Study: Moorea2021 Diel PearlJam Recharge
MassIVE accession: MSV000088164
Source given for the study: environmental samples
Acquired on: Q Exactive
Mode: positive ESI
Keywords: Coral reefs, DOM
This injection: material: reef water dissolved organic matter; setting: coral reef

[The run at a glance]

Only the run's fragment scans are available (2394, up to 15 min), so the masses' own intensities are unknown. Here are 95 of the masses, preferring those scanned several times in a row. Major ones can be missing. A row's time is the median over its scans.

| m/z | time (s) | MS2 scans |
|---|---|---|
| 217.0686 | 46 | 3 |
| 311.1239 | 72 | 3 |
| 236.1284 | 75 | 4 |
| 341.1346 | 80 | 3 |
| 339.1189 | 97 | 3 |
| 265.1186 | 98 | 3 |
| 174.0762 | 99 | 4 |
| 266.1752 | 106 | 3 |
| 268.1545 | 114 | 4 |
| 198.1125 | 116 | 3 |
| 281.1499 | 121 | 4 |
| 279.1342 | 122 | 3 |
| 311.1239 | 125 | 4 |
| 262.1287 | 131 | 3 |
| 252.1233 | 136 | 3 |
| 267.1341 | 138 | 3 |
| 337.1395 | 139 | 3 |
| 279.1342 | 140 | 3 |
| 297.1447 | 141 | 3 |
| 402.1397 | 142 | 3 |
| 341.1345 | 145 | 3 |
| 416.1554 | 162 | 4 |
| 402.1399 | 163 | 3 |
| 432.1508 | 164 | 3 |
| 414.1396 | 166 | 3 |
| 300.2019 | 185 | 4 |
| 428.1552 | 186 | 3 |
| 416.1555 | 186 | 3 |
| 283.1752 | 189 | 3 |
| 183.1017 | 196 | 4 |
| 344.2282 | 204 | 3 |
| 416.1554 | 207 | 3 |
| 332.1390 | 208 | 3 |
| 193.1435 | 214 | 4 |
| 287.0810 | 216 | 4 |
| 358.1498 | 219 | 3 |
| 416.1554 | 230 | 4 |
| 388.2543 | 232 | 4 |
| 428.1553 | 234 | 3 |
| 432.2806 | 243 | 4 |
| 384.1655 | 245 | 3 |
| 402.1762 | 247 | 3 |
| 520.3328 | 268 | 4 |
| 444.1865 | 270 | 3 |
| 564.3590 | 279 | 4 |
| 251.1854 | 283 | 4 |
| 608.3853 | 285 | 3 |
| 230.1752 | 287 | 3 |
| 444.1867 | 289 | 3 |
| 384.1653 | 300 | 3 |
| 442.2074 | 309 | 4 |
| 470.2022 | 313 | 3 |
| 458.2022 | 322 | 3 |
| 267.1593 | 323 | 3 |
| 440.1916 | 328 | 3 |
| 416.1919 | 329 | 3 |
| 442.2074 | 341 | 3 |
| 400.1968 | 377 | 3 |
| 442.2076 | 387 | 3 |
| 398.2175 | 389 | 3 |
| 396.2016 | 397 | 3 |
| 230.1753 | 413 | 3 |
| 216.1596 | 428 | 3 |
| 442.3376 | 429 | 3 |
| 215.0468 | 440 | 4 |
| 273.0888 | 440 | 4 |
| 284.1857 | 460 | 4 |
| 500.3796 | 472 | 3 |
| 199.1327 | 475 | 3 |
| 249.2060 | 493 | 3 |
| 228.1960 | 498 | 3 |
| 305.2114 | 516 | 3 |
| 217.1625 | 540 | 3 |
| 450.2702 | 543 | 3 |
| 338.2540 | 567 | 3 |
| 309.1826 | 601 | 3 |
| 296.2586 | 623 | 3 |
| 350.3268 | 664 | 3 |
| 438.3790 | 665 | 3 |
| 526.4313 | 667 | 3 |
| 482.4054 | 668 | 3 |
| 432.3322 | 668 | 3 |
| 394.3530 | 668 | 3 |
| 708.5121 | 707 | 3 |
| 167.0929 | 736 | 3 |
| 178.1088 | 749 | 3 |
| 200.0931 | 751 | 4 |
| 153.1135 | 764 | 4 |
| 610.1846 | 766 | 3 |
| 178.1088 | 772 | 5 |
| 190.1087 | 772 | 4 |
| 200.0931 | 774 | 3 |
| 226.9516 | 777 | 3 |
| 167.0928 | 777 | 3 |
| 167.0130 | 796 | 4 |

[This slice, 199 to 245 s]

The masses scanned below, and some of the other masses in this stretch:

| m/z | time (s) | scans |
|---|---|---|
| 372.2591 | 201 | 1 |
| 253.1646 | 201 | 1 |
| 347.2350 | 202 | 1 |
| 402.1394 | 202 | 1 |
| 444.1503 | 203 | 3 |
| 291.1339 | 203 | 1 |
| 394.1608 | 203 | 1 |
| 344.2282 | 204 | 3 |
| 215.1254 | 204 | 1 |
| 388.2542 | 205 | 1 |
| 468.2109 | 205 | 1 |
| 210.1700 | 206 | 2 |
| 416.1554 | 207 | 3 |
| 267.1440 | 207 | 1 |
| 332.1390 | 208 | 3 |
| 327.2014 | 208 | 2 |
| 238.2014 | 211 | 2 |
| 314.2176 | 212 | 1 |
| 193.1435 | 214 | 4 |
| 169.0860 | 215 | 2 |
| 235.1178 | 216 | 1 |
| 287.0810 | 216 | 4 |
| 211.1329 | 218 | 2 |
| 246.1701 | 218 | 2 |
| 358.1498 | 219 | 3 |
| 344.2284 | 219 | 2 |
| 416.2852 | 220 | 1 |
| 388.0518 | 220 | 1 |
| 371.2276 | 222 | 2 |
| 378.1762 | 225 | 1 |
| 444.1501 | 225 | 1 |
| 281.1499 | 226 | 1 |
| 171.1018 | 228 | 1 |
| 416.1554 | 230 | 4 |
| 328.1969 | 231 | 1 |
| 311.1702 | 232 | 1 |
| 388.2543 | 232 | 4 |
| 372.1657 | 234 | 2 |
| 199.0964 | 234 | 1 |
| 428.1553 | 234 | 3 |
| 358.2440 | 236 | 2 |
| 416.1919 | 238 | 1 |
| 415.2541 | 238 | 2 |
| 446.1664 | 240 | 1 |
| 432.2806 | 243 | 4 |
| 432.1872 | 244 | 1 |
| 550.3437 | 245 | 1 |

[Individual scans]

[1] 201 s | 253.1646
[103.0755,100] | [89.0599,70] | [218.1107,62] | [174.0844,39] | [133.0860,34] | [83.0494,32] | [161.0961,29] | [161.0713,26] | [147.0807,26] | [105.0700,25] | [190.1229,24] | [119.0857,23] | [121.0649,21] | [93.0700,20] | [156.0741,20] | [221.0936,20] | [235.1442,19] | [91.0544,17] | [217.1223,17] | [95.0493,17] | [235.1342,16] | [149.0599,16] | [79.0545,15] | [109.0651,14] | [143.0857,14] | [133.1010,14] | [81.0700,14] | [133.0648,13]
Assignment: [M+H]+ of C11H24O6; a weak lead is 2,5,8,11,14-Pentaoxahexadecan-16-ol, COCCOCCOCCOCCOCCO or something close to it. (p = 0.68).
Candidates for C11H24O6 [M+H]+, with the chance of each: 0.27 2,5,8,11,14-Pentaoxahexadecan-16-ol, COCCOCCOCCOCCOCCO | 0.73 something else
Peak assignments: m/z 133.1010 C10H13+ | m/z 133.0860 C6H13O3+ | m/z 133.0648 C9H9O+ | m/z 121.0649 C8H9O+ | m/z 119.0857 C9H11+ | m/z 109.0651 C7H9O+ | m/z 105.0700 C8H9+ | m/z 103.0755 C5H11O2+ | m/z 95.0493 C6H7O+ | m/z 93.0700 C7H9+ | m/z 91.0544 C7H7+ | m/z 89.0599 C4H9O2+ | m/z 83.0494 C5H7O+ | m/z 81.0700 C6H9+ | m/z 79.0545 C6H7+

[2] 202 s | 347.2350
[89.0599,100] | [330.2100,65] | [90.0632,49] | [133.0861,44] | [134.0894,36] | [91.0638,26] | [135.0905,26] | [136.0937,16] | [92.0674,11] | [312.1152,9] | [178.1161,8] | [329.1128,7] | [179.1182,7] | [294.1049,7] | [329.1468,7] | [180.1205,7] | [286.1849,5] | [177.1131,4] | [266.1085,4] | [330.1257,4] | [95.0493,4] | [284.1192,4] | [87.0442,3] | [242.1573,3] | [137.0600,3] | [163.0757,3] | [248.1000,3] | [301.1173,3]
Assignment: Small ions: 133.0861 C6H13O3+, 89.0599 C4H9O2+.

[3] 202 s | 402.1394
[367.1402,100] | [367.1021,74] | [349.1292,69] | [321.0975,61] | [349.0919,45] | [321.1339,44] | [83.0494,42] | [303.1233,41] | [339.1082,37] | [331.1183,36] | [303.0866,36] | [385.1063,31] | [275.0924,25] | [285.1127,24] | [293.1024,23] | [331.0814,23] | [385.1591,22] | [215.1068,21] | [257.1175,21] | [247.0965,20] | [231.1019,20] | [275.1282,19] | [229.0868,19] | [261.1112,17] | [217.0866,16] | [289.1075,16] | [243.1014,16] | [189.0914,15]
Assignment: C17H24NO10+; most likely C17H20O10 as [M+NH4]+. No structure assigned. (p = 0.95).
Peak assignments: m/z 367.1021 C17H19O9+ | m/z 349.0919 C17H17O8+ | m/z 339.1082 C16H19O8+ | m/z 331.0814 C17H15O7+ | m/z 321.0975 C16H17O7+ | m/z 303.0866 C16H15O6+ | m/z 293.1024 C15H17O6+ | m/z 289.1075 C16H17O5+ | m/z 275.1282 C16H19O4+ | m/z 275.0924 C15H15O5+ | m/z 257.1175 C16H17O3+ | m/z 247.0965 C14H15O4+ | m/z 243.1014 C15H15O3+ | m/z 231.1019 C14H15O3+ | m/z 229.0868 C14H13O3+ | m/z 217.0866 C13H13O3+ | m/z 215.1068 C14H15O2+ | m/z 189.0914 C12H13O2+ | m/z 83.0494 C5H7O+

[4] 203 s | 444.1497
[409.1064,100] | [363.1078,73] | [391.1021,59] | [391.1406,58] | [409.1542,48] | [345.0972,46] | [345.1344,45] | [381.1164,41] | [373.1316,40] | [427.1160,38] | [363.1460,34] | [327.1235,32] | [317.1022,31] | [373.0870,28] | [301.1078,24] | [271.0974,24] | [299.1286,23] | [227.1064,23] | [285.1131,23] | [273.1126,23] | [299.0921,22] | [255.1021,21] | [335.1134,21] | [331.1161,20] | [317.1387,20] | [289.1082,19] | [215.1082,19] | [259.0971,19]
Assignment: C19H26NO11+; most likely C19H22O11 as [M+NH4]+. No structure assigned. (p = 0.97).
Peak assignments: m/z 391.1021 C19H19O9+ | m/z 363.1078 C18H19O8+ | m/z 345.0972 C18H17O7+ | m/z 335.1134 C17H19O7+ | m/z 317.1387 C18H21O5+ | m/z 317.1022 C17H17O6+ | m/z 301.1078 C17H17O5+ | m/z 299.1286 C18H19O4+ | m/z 299.0921 C17H15O5+ | m/z 289.1082 C16H17O5+ | m/z 285.1131 C17H17O4+ | m/z 273.1126 C16H17O4+ | m/z 271.0974 C16H15O4+ | m/z 259.0971 C15H15O4+ | m/z 255.1021 C16H15O3+ | m/z 227.1064 C15H15O2+

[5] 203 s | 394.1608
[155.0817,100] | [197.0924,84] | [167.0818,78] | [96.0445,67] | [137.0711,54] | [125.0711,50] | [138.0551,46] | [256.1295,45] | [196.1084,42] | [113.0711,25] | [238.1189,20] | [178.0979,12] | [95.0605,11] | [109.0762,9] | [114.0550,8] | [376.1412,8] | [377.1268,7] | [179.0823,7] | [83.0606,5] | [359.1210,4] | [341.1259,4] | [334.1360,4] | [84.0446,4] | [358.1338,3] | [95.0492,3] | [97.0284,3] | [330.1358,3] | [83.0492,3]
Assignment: Best ion formula, uncertain: C18H24N3O7+. (p = 0.60).
Peak assignments: m/z 256.1295 C11H18N3O4+ | m/z 238.1189 C11H16N3O3+ | m/z 197.0924 C9H13N2O3+ | m/z 196.1084 C9H14N3O2+ | m/z 179.0823 C9H11N2O2+ | m/z 178.0979 C9H12N3O+ | m/z 167.0818 C8H11N2O2+ | m/z 155.0817 C7H11N2O2+ | m/z 138.0551 C7H8NO2+ | m/z 137.0711 C7H9N2O+ | m/z 125.0711 C6H9N2O+ | m/z 114.0550 C5H8NO2+ | m/z 113.0711 C5H9N2O+ | m/z 109.0762 C6H9N2+ | m/z 96.0445 C5H6NO+ | m/z 95.0605 C5H7N2+ | m/z 83.0606 C4H7N2+

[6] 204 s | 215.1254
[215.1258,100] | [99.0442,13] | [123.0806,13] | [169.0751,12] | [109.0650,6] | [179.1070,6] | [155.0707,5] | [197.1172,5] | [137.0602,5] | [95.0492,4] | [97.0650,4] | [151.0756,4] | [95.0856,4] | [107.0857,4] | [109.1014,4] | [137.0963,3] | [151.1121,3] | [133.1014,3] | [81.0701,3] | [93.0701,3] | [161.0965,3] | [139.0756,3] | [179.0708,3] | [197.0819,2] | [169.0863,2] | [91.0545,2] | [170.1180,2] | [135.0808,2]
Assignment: C9H20NaO4+; most likely C9H20O4 as [M+Na]+. No structure assigned. (p = 0.91). Class: Organooxygen compounds. Another ion of the same compound would help confirm this.
Peak assignments: m/z 215.1258 precursor | m/z 137.0963 C9H13O+ | m/z 123.0806 C8H11O+ | m/z 109.1014 C8H13+ | m/z 109.0650 C7H9O+ | m/z 107.0857 C8H11+ | m/z 99.0442 C5H7O2+ | m/z 97.0650 C6H9O+ | m/z 95.0856 C7H11+ | m/z 95.0492 C6H7O+ | m/z 93.0701 C7H9+ | m/z 91.0545 C7H7+ | m/z 81.0701 C6H9+

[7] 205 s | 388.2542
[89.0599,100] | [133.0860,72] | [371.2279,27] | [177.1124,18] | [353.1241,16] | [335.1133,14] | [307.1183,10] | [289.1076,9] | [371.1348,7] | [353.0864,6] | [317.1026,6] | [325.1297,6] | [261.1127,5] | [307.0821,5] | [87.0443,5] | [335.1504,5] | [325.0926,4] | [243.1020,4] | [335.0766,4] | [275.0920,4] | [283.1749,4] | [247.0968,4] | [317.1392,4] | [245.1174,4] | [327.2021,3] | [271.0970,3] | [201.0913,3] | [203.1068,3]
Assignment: Likely Octaethylene glycol, OCCOCCOCCOCCOCCOCCOCCOCCO (C16H34O9, [M+NH4]+). (p = 0.86).
Candidates for C16H34O9 [M+NH4]+, with the chance of each: 0.86 Octaethylene glycol, OCCOCCOCCOCCOCCOCCOCCOCCO | 0.14 something else
Peak assignments: m/z 371.2279 C16H35O9+ | m/z 177.1124 C8H17O4+ from *CCOCCOCCOCCO | m/z 133.0860 C6H13O3+ from *CCOCCOCCO | m/z 89.0599 C4H9O2+ from *CCOCCO | m/z 87.0443 C4H7O2+

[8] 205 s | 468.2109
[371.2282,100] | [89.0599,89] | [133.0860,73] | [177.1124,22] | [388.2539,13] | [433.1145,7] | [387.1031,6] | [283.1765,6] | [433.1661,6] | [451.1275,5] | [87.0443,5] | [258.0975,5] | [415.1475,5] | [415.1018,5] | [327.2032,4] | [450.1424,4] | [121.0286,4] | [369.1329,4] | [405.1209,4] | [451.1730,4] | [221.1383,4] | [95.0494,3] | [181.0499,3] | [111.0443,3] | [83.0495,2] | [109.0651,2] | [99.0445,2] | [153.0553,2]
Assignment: Tentatively O=S(=O)(O)OCCOCCOCCOCCOCCOCCOCCOCCO (C16H34O12S, [M+NH4]+). (p = 0.63).
Candidates for C16H34O12S [M+NH4]+, with the chance of each: 0.63 O=S(=O)(O)OCCOCCOCCOCCOCCOCCOCCOCCO | 0.37 something else
Peak assignments: m/z 371.2282 C16H35O9+ | m/z 177.1124 C8H17O4+ | m/z 133.0860 C6H13O3+ | m/z 121.0286 C7H5O2+ | m/z 89.0599 C4H9O2+ | m/z 87.0443 C4H7O2+

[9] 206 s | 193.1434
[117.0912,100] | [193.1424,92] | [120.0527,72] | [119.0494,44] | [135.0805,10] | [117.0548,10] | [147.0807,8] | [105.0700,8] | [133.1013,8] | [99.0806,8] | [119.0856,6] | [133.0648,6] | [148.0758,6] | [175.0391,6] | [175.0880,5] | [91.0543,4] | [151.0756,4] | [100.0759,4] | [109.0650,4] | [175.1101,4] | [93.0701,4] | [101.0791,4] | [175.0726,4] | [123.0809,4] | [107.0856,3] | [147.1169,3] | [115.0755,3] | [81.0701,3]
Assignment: C9H21O4+; most likely C9H20O4 as [M+H]+. No structure assigned.

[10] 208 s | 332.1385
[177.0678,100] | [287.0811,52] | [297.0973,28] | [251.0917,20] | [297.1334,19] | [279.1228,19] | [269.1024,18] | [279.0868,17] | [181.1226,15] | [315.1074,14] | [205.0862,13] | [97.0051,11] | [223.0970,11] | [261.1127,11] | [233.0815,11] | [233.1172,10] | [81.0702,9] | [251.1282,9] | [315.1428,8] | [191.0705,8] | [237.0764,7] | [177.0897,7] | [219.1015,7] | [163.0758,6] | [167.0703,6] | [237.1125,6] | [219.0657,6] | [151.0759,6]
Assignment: Reads as calcium adduct ion (CaC13H26NO6+). (p = 0.56)

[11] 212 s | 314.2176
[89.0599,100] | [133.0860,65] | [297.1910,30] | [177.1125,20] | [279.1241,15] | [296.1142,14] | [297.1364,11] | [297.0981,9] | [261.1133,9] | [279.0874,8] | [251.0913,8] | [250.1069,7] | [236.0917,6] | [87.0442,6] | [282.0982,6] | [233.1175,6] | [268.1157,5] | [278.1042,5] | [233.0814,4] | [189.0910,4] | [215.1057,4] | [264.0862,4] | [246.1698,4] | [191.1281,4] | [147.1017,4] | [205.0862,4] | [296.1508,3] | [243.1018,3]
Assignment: C13H32NO7+; most likely C13H28O7 as [M+NH4]+. No structure assigned. (p = 0.98).
Peak assignments: m/z 297.1910 C13H29O7+ | m/z 133.0860 C6H13O3+ | m/z 89.0599 C4H9O2+ | m/z 87.0442 C4H7O2+

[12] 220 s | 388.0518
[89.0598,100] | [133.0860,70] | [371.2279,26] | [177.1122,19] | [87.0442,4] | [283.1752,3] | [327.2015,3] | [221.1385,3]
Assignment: Candidate ion formulas, none certain: C11H16N3NaO9P+, score 0.84. If right, neutral C11H16N3O9P, [M+Na]+. Under C11H16N3NaO9P+: peaks explained: 133.0860 C6H13O3+, 89.0598 C4H9O2+, 87.0442 C4H7O2+.

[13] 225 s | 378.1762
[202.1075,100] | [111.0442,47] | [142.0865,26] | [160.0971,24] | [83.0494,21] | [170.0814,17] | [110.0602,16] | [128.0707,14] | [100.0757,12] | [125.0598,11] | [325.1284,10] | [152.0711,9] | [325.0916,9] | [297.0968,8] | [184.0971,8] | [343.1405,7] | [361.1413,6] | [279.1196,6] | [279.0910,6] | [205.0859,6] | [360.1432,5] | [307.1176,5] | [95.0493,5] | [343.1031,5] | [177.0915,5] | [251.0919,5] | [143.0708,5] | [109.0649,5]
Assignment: Best ion formula, uncertain: C16H28NO9+. (p = 0.75).
Peak assignments: m/z 325.1284 C16H21O7+ | m/z 307.1176 C16H19O6+ | m/z 297.0968 C14H17O7+ | m/z 251.0919 C13H15O5+ | m/z 205.0859 C12H13O3+ | m/z 202.1075 C9H16NO4+ | m/z 184.0971 C9H14NO3+ | m/z 177.0915 C11H13O2+ | m/z 170.0814 C8H12NO3+ | m/z 160.0971 C7H14NO3+ | m/z 152.0711 C8H10NO2+ | m/z 143.0708 C7H11O3+ | m/z 142.0865 C7H12NO2+ | m/z 128.0707 C6H10NO2+ | m/z 125.0598 C7H9O2+ | m/z 111.0442 C6H7O2+ | m/z 110.0602 C6H8NO+ | m/z 109.0649 C7H9O+ | m/z 100.0757 C5H10NO+ | m/z 95.0493 C6H7O+ | m/z 83.0494 C5H7O+

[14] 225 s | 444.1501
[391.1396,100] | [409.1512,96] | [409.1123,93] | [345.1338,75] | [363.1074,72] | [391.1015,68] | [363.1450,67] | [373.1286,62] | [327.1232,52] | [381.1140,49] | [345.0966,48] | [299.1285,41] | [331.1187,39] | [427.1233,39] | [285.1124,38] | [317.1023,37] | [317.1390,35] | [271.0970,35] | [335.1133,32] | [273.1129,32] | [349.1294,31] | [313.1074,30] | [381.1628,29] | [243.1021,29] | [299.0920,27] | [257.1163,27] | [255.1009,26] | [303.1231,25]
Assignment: C19H26NO11+; most likely C19H22O11 as [M+NH4]+. No structure assigned. (p = 0.96).
Peak assignments: m/z 427.1233 C19H23O11+ | m/z 409.1123 C19H21O10+ | m/z 363.1074 C18H19O8+ | m/z 349.1294 C18H21O7+ | m/z 345.0966 C18H17O7+ | m/z 335.1133 C17H19O7+ | m/z 331.1187 C18H19O6+ | m/z 317.1390 C18H21O5+ | m/z 317.1023 C17H17O6+ | m/z 313.1074 C18H17O5+ | m/z 303.1231 C17H19O5+ | m/z 299.1285 C18H19O4+ | m/z 299.0920 C17H15O5+ | m/z 285.1124 C17H17O4+ | m/z 273.1129 C16H17O4+ | m/z 271.0970 C16H15O4+ | m/z 255.1009 C16H15O3+ | m/z 243.1021 C15H15O3+

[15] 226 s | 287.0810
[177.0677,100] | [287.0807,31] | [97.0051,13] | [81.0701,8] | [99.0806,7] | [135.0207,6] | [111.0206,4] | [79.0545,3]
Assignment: Likely CCC1(COP(C)(=O)OC)COP(C)(=O)OC1 (C9H20O6P2, [M+H]+). (p = 0.77). Class: Organooxygen compounds.
Candidates for C9H20O6P2 [M+H]+, with the chance of each: 0.77 CCC1(COP(C)(=O)OC)COP(C)(=O)OC1 | 0.23 something else
Peak assignments: m/z 287.0807 precursor | m/z 177.0677 C7H14O3P+ from *CC1(CC)COP(C)(=O)OC1 | m/z 135.0207 C4H8O3P+ | m/z 99.0806 C6H11O+ | m/z 97.0051 CH6O3P+ | m/z 81.0701 C6H9+

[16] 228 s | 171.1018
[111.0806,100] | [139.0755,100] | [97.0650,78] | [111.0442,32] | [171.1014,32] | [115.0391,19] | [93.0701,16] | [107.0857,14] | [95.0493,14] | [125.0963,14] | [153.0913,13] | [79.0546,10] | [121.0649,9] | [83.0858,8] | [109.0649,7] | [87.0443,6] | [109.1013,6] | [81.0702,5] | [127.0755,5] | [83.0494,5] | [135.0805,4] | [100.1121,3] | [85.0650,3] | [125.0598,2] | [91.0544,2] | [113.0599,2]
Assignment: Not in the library, but it fragments like Methyl jasmonate (CCC=CCC1C(=O)CCC1CC(=O)OC) offset by -54.0470 = -C4H6. (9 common, 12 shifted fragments) Ion C9H15O3+, neutral C9H14O3. Treat the relationship as a lead only.
Peak assignments: m/z 171.1014 precursor | m/z 153.0913 C9H13O2+ | m/z 139.0755 C8H11O2+ | m/z 135.0805 C9H11O+ | m/z 121.0649 C8H9O+ | m/z 115.0391 C5H7O3+ | m/z 111.0806 C7H11O+ | m/z 111.0442 C6H7O2+ | m/z 109.1013 C8H13+ | m/z 109.0649 C7H9O+ | m/z 107.0857 C8H11+ | m/z 97.0650 C6H9O+ | m/z 95.0493 C6H7O+ | m/z 93.0701 C7H9+ | m/z 91.0544 C7H7+ | m/z 85.0650 C5H9O+ | m/z 83.0858 C6H11+ | m/z 83.0494 C5H7O+ | m/z 81.0702 C6H9+ | m/z 79.0546 C6H7+

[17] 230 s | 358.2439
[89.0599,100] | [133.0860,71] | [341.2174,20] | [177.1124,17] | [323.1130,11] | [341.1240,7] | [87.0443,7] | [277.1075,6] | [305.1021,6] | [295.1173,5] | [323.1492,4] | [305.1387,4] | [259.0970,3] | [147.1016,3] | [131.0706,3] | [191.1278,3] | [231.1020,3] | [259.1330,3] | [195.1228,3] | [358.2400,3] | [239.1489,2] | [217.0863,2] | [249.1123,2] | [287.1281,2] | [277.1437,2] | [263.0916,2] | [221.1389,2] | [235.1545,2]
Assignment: C15H36NO8+; most likely C15H32O8 as [M+NH4]+. No structure assigned. (p = 0.96).
Peak assignments: m/z 358.2400 precursor | m/z 341.2174 C15H33O8+ | m/z 177.1124 C8H17O4+ | m/z 133.0860 C6H13O3+ | m/z 89.0599 C4H9O2+ | m/z 87.0443 C4H7O2+

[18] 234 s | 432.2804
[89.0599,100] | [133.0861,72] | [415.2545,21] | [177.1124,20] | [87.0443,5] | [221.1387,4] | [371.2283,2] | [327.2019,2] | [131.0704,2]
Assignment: Likely Nonaethylene glycol, OCCOCCOCCOCCOCCOCCOCCOCCOCCO (C18H38O10, [M+NH4]+). (p = 0.88).
Candidates for C18H38O10 [M+NH4]+, with the chance of each: 0.88 Nonaethylene glycol, OCCOCCOCCOCCOCCOCCOCCOCCOCCO | 0.12 something else
Peak assignments: m/z 415.2545 C18H39O10+ | m/z 177.1124 C8H17O4+ from *CCOCCOCCOCCO | m/z 133.0861 C6H13O3+ from *CCOCCOCCO | m/z 89.0599 C4H9O2+ from *CCOCCO | m/z 87.0443 C4H7O2+

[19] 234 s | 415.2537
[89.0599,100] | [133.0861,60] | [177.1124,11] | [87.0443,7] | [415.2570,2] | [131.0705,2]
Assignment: Comes out with scan 18, and together they fit one molecule, C18H38O10, as [M+NH4]+ there and [M+H]+ here. C18H38O10, [M+H]+: Nonaethylene glycol or an isomer (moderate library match). OCCOCCOCCOCCOCCOCCOCCOCCOCCO.
Peak assignments: m/z 415.2570 precursor | m/z 177.1124 C8H17O4+ | m/z 133.0861 C6H13O3+ | m/z 131.0705 C6H11O3+ | m/z 89.0599 C4H9O2+ | m/z 87.0443 C4H7O2+

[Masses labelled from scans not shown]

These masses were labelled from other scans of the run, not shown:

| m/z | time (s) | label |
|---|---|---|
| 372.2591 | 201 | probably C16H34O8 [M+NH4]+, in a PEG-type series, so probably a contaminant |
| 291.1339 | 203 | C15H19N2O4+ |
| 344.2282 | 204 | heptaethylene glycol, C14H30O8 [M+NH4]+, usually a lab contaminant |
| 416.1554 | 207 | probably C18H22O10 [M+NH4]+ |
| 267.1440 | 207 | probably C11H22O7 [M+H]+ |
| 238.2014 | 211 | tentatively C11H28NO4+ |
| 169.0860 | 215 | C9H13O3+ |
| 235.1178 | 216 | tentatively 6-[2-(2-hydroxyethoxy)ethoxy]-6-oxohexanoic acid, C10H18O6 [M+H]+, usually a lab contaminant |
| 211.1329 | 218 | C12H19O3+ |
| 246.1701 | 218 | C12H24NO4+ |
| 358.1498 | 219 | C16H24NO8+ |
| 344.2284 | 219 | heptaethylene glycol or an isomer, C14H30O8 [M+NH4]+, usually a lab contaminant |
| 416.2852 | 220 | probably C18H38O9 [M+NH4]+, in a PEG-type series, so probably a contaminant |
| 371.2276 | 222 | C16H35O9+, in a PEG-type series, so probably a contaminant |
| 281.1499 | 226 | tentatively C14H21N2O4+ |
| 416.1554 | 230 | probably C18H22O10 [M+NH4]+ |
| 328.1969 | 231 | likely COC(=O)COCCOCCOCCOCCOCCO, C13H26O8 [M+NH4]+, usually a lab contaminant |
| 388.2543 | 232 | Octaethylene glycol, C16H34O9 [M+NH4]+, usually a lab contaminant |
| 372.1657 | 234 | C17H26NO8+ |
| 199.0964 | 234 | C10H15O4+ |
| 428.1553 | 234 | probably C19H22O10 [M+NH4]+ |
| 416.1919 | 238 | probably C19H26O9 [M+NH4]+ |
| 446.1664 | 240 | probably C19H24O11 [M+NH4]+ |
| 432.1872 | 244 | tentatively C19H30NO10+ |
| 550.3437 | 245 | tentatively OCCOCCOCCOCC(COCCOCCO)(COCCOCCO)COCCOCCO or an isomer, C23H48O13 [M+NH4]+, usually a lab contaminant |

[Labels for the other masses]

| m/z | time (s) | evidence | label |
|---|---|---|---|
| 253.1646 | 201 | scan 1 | tentatively 2,5,8,11,14-Pentaoxahexadecan-16-ol or an isomer, C11H24O6 [M+H]+, usually a lab contaminant |
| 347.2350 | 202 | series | probably a PEG-type polymer or detergent, one of a series 44.026 Da apart in neutral mass |
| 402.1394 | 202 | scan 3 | probably C17H20O10 [M+NH4]+ |
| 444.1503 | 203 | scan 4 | probably C19H22O11 [M+NH4]+ |
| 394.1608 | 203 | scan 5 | tentatively C18H24N3O7+ |
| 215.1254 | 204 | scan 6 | probably C9H20O4 [M+Na]+ |
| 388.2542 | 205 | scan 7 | likely Octaethylene glycol, C16H34O9 [M+NH4]+, usually a lab contaminant |
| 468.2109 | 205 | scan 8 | tentatively O=S(=O)(O)OCCOCCOCCOCCOCCOCCOCCOCCO, C16H34O12S [M+NH4]+, usually a lab contaminant |
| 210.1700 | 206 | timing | probably [M+NH4]+ of the molecule that gives 215.1254 (C9H20O4) |
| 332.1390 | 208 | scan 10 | probably a calcium adduct ion |
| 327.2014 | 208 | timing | probably [M+H]+ of the molecule that gives 344.2282 (heptaethylene glycol), usually a lab contaminant |
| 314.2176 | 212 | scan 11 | probably C13H28O7 [M+NH4]+ |
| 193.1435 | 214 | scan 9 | probably C9H20O4 [M+H]+ |
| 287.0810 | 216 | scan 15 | likely CCC1(COP(C)(=O)OC)COP(C)(=O)OC1, C9H20O6P2 [M+H]+, usually a lab contaminant |
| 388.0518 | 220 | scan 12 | no label |
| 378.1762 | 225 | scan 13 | tentatively C16H28NO9+ |
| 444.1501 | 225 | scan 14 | probably C19H22O11 [M+NH4]+ |
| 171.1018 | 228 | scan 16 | C9H15O3+ |
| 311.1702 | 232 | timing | probably [M+H]+ of the molecule that gives 328.1969 (likely COC(=O)COCCOCCOCCOCCOCCO), usually a lab contaminant |
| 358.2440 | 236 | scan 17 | probably C15H32O8 [M+NH4]+ |
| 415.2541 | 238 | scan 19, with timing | probably [M+H]+ of the molecule that gives 432.2806 (likely Nonaethylene glycol), usually a lab contaminant |
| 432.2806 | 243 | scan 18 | likely Nonaethylene glycol, C18H38O10 [M+NH4]+, usually a lab contaminant |

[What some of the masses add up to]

- At 204 s, 2 masses probably come from one molecule, heptaethylene glycol (C14H30O8), usually a lab contaminant: 344.2282 [M+NH4]+ and 327.2014 [M+H]+.
- At 204 s, 2 masses probably come from one molecule, C9H20O4: 215.1254 [M+Na]+ and 210.1700 [M+NH4]+.
- At 231 s, 2 masses probably come from one molecule, likely COC(=O)COCCOCCOCCOCCOCCO (C13H26O8), usually a lab contaminant: 328.1969 [M+NH4]+ and 311.1702 [M+H]+.
- At 243 s, 2 masses probably come from one molecule, likely Nonaethylene glycol (C18H38O10), usually a lab contaminant: 432.2806 [M+NH4]+ and 415.2541 [M+H]+.